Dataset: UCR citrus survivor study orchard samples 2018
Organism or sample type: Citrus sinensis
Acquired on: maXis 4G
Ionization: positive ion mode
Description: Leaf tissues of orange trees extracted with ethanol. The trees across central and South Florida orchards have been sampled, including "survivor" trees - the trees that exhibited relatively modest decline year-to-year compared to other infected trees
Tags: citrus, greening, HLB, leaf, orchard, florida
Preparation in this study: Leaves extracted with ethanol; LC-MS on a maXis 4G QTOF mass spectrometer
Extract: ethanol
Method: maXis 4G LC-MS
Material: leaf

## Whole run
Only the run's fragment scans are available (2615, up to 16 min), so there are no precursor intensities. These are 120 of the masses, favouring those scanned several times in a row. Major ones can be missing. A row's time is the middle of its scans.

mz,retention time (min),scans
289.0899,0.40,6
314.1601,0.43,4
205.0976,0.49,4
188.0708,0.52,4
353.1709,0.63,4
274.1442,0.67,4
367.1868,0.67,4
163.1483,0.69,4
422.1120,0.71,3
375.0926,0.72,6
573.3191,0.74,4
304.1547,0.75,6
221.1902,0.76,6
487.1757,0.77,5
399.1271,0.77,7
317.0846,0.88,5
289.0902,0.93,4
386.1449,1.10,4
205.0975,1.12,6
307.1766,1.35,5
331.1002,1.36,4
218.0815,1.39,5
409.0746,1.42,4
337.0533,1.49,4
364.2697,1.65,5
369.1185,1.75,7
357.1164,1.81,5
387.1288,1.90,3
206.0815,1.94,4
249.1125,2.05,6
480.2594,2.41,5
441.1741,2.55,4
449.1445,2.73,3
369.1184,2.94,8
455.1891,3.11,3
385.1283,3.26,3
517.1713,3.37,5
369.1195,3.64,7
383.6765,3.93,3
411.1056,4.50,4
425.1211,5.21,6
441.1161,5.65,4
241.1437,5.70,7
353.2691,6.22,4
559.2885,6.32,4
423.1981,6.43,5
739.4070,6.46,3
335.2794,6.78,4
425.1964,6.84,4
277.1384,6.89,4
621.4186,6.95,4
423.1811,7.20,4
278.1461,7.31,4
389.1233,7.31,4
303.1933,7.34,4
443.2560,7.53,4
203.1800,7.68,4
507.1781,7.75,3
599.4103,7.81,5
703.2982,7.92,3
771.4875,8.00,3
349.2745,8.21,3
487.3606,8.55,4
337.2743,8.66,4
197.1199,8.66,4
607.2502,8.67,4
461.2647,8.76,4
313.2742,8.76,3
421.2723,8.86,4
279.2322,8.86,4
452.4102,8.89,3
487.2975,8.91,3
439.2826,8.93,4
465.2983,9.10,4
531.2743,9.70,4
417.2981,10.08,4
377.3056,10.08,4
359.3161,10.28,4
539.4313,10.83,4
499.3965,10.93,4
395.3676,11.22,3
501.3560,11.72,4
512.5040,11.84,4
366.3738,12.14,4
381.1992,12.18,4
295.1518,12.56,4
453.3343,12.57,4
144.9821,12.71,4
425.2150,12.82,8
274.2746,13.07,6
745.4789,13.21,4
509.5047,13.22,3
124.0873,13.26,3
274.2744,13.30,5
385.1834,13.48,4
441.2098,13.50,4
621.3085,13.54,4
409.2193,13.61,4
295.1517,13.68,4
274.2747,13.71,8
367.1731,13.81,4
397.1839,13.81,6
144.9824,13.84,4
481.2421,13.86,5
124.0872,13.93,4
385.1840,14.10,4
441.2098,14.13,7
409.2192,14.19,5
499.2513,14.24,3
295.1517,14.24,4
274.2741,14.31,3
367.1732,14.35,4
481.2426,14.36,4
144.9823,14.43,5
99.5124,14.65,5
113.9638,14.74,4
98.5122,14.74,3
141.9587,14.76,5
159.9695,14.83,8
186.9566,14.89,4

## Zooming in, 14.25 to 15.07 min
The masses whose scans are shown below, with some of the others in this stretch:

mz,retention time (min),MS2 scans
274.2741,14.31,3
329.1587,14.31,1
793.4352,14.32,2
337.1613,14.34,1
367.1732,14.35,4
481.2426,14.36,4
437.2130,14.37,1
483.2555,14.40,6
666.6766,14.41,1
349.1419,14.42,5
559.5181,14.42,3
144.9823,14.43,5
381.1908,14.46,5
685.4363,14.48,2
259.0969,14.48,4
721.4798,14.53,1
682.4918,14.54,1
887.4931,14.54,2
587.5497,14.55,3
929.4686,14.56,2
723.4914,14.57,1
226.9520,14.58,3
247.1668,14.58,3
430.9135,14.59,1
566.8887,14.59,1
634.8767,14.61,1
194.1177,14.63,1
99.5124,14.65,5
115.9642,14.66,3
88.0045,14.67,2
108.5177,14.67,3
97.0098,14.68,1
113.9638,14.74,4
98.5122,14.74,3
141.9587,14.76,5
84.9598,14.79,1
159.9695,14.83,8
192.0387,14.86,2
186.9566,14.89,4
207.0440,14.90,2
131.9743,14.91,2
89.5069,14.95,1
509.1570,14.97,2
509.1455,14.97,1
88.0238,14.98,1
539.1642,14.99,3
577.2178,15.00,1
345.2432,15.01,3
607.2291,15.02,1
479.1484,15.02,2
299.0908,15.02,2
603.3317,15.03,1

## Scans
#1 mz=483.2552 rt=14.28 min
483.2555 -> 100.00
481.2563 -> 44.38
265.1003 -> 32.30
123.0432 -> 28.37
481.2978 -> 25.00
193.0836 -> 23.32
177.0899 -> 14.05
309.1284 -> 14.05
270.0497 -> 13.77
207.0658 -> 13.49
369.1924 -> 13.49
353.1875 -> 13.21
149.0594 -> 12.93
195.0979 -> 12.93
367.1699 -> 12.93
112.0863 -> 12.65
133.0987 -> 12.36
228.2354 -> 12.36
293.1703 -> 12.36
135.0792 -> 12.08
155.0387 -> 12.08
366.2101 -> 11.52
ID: By mass alone: 112.0863 C5H10N3+.

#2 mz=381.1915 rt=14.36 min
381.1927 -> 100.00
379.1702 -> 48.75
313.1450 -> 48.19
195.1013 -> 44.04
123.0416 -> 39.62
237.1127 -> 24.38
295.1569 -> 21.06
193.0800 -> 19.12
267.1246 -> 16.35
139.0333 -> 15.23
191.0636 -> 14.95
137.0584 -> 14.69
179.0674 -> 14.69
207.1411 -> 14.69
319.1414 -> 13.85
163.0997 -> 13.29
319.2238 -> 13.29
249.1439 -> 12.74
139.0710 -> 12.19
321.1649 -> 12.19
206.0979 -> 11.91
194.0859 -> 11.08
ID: Tentative composition C20H29O7+.

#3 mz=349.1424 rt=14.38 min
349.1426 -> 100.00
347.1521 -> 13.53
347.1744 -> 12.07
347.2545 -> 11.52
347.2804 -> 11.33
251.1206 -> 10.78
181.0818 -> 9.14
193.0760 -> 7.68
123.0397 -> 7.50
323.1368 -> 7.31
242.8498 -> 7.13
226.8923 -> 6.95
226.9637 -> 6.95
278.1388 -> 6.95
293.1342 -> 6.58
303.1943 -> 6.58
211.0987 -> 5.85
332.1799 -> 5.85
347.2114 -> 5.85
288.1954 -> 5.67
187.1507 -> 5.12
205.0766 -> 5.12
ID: Tentative composition C20H22NaO4+. This ion alone may not settle the call.

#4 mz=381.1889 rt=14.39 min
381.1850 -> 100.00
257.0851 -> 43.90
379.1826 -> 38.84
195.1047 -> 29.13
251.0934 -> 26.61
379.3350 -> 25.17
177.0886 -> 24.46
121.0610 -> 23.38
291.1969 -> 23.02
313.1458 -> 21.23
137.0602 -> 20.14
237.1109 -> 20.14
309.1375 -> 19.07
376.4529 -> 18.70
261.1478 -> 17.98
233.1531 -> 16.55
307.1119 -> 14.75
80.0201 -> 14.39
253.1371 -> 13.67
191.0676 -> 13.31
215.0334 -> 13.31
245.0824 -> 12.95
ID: By mass alone: 137.0602 C8H9O2+.

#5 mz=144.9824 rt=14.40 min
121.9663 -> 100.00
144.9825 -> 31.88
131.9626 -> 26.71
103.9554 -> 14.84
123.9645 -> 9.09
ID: Likely inorganic or metal-containing ion. A better scan would help confirm this. Confidence 0.74.

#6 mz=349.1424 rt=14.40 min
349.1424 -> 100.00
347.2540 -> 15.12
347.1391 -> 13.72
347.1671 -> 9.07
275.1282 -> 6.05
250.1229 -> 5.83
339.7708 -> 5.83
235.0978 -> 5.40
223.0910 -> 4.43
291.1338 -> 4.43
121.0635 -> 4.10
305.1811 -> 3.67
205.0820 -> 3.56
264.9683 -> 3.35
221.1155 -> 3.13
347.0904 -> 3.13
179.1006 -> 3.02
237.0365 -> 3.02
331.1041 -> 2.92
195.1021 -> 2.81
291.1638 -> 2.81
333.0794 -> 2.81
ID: Tentative composition C20H22NaO4+. This ion alone may not settle the call.

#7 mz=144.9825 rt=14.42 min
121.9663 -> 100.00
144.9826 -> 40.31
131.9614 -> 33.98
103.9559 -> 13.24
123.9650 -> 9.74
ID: Likely inorganic or metal-containing ion. Confidence 0.80.

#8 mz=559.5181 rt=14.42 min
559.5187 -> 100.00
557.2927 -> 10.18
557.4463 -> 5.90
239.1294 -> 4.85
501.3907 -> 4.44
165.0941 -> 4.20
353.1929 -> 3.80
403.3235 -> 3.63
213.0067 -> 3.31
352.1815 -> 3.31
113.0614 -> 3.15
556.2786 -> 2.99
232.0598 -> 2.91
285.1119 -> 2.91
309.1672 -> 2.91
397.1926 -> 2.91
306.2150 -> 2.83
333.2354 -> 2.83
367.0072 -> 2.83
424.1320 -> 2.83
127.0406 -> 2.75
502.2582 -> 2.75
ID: Tentative composition C34H68N2NaO2+. This ion alone may not settle the call.

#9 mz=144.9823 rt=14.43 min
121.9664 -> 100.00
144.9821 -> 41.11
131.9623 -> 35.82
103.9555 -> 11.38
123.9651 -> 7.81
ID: Likely inorganic or metal-containing ion. Confidence 0.80.

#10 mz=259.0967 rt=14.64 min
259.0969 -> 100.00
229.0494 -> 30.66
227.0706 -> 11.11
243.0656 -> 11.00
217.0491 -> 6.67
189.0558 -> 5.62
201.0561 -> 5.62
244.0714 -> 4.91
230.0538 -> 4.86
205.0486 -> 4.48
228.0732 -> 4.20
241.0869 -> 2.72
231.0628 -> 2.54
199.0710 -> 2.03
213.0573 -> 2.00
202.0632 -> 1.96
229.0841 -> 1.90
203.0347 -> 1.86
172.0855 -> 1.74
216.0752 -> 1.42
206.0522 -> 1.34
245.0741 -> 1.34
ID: C15H15O4+; most likely C15H14O4 as [M+H]+. No structure assigned. Confidence 0.90.
Chance of each structure for C15H14O4 [M+H]+:
- Xanthoxyletin, COc1c2c(cc3oc(=O)ccc13)OC(C)(C)C=C2 24%
- 5-Methoxyseselin, COc1cc2c(c3oc(=O)ccc13)C=CC(C)(C)O2 7%
- not listed 69%
Peak formulas, by exact mass:
- 203.0347 C11H7O4+ (loss of C4H8)
- 205.0486 C11H9O4+ (loss of C4H6)
- 217.0491 C12H9O4+ (loss of C3H6)
- 227.0706 C14H11O3+ (loss of CH4O)
- 229.0494 C13H9O4+ (loss of C2H6)
- 241.0869 C15H13O3+ (loss of H2O)
- 243.0656 C14H11O4+ (loss of CH4)
- 259.0969 C15H15O4+ precursor

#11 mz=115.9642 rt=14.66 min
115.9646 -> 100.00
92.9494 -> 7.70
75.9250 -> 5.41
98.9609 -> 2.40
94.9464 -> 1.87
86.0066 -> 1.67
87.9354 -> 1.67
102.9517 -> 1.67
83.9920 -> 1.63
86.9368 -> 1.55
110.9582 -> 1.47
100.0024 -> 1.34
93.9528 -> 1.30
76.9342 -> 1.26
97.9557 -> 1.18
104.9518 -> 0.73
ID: Likely inorganic or metal-containing ion. Confidence 0.65.

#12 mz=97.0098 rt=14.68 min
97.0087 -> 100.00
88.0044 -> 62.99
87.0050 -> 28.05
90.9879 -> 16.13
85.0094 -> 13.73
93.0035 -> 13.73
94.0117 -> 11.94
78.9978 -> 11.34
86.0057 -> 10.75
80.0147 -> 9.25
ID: Ion formula C2H3F2O2+; adduct and structure open. A better scan would help confirm this.

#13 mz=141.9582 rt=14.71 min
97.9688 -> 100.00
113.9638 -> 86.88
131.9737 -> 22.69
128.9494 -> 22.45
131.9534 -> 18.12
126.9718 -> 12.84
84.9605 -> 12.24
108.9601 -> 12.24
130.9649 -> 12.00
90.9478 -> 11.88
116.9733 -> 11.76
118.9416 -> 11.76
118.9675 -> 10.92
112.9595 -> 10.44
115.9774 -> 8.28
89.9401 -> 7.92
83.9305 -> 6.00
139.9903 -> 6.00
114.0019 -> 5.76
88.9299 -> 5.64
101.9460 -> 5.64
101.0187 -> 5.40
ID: Likely inorganic or metal-containing ion. Confidence 0.80.

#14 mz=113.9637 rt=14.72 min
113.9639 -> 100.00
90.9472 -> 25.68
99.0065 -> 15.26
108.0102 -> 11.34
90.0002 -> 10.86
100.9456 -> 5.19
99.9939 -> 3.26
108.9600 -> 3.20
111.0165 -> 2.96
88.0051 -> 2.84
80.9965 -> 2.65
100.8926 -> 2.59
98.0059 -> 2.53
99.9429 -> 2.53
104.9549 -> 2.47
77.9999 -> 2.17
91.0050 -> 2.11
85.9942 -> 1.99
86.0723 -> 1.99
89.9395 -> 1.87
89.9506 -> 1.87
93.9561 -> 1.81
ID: Probably not a sample metabolite as such: iron adduct ion, FeC2H4NO+. Confidence 0.97.

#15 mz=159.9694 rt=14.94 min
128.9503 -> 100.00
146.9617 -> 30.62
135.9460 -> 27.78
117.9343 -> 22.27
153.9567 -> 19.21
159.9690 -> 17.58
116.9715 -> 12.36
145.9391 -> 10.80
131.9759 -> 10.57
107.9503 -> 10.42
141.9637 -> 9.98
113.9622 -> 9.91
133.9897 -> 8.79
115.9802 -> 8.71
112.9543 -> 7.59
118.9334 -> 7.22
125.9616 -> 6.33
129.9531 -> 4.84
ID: Likely inorganic or metal-containing ion. Confidence 0.80.

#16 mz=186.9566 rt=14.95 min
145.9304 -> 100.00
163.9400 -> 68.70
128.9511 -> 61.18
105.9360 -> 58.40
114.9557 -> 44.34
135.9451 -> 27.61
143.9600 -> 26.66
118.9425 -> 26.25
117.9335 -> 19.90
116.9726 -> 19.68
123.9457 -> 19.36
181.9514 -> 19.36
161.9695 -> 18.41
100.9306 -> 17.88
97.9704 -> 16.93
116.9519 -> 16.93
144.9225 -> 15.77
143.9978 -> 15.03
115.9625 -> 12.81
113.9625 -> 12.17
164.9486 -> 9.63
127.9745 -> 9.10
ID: Likely inorganic or metal-containing ion. Confidence 0.65.

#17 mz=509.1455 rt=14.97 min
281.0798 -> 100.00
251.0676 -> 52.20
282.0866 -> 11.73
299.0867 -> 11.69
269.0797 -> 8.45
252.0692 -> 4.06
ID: Unassigned.

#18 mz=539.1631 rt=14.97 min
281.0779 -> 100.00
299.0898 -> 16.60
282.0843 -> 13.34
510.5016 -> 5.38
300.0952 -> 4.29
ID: Formula candidates: C22H27N4O12+ 0.17.

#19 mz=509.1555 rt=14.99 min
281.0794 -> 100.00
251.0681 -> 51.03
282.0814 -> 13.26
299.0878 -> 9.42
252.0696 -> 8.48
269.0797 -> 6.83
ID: Tentative composition C29H26NaO7+. A better scan would help confirm this. Confidence 0.57.
Peak formulas, by exact mass:
- 251.0681 C14H12NaO3+
- 281.0794 C15H14NaO4+

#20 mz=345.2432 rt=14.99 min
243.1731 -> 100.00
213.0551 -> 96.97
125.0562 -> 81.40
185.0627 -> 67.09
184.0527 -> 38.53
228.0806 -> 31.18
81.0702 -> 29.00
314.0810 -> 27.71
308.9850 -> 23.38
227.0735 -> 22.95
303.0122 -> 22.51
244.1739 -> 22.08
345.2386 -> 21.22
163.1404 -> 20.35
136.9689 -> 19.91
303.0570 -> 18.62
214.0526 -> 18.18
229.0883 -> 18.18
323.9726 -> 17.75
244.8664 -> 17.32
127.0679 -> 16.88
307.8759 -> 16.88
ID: Tentative composition C22H33O3+. Some main peaks are unassigned, so the spectrum may be mixed.

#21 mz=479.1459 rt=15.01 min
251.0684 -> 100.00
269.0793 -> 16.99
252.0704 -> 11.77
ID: Tentative composition C28H24NaO6+. A better scan would help confirm this. Confidence 0.85.
Peak formulas, by exact mass:
- 251.0684 C14H12NaO3+
- 269.0793 C14H14NaO4+

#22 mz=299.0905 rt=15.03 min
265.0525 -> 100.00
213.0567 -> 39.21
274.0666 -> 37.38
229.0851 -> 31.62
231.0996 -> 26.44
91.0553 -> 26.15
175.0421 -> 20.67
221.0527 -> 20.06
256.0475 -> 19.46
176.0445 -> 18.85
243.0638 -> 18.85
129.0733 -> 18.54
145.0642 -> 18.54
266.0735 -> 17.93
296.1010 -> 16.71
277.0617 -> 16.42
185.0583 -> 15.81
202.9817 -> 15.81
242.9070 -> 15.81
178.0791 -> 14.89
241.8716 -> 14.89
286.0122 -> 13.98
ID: Ion formula C17H15O5+; adduct and structure open. A better scan would help confirm this. Some main peaks are unassigned, so the spectrum may be mixed.

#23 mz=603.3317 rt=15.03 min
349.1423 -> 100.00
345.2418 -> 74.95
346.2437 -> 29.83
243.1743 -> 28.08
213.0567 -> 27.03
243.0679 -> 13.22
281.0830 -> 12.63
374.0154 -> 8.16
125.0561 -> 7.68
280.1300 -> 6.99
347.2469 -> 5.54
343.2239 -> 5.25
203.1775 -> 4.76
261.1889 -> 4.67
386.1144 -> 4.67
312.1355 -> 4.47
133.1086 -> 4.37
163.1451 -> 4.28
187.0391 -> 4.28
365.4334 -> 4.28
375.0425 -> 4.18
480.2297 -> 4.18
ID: Tentative composition C35H48NaO7+. Confidence 0.53.
Peak formulas, by exact mass:
- 187.0391 C11H7O3+
- 243.1743 C17H23O+
- 343.2239 C20H32NaO3+
- 345.2418 C22H33O3+

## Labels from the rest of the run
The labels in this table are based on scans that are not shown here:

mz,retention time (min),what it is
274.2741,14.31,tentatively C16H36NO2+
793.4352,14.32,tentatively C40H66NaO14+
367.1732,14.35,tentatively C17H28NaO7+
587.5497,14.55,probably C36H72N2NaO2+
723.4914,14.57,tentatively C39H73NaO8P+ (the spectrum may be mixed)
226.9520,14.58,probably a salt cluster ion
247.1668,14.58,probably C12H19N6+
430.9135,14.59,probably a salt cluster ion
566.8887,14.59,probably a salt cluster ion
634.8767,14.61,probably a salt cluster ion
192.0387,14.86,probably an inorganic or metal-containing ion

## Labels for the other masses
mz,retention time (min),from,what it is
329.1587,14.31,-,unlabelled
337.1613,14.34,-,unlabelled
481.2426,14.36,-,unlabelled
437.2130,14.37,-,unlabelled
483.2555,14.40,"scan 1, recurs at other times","unlabelled (perhaps background, or a peak's tail)"
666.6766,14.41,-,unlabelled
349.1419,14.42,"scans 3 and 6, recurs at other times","tentatively C20H22NaO4+ (perhaps background, or a peak's tail)"
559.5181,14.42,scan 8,tentatively C34H68N2NaO2+
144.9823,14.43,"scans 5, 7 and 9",probably an inorganic or metal-containing ion
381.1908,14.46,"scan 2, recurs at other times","tentatively C20H29O7+ (perhaps background, or a peak's tail)"
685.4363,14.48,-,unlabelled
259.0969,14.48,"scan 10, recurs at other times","probably C15H14O4 [M+H]+ (perhaps background, or a peak's tail)"
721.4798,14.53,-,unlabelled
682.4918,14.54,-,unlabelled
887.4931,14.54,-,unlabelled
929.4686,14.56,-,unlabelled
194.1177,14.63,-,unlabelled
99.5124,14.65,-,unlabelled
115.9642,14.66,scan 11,probably an inorganic or metal-containing ion
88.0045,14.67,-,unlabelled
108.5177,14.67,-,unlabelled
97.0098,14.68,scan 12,probably C2H3F2O2+
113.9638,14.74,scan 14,probably an iron adduct ion
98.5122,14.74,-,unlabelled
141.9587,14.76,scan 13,probably an inorganic or metal-containing ion
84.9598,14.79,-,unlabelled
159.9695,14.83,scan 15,probably an inorganic or metal-containing ion
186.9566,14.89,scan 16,probably an inorganic or metal-containing ion
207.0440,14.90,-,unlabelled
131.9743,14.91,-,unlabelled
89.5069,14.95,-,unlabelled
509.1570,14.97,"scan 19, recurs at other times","tentatively C29H26NaO7+ (perhaps background, or a peak's tail)"
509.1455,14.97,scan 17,unlabelled
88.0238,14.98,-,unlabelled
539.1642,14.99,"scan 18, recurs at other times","unlabelled (perhaps background, or a peak's tail)"
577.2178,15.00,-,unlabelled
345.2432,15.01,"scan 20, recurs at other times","tentatively C22H33O3+ (the spectrum may be mixed) (perhaps background, or a peak's tail)"
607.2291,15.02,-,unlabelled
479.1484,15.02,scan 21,tentatively C28H24NaO6+
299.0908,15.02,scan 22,probably C17H15O5+ (the spectrum may be mixed)
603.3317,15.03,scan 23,tentatively C35H48NaO7+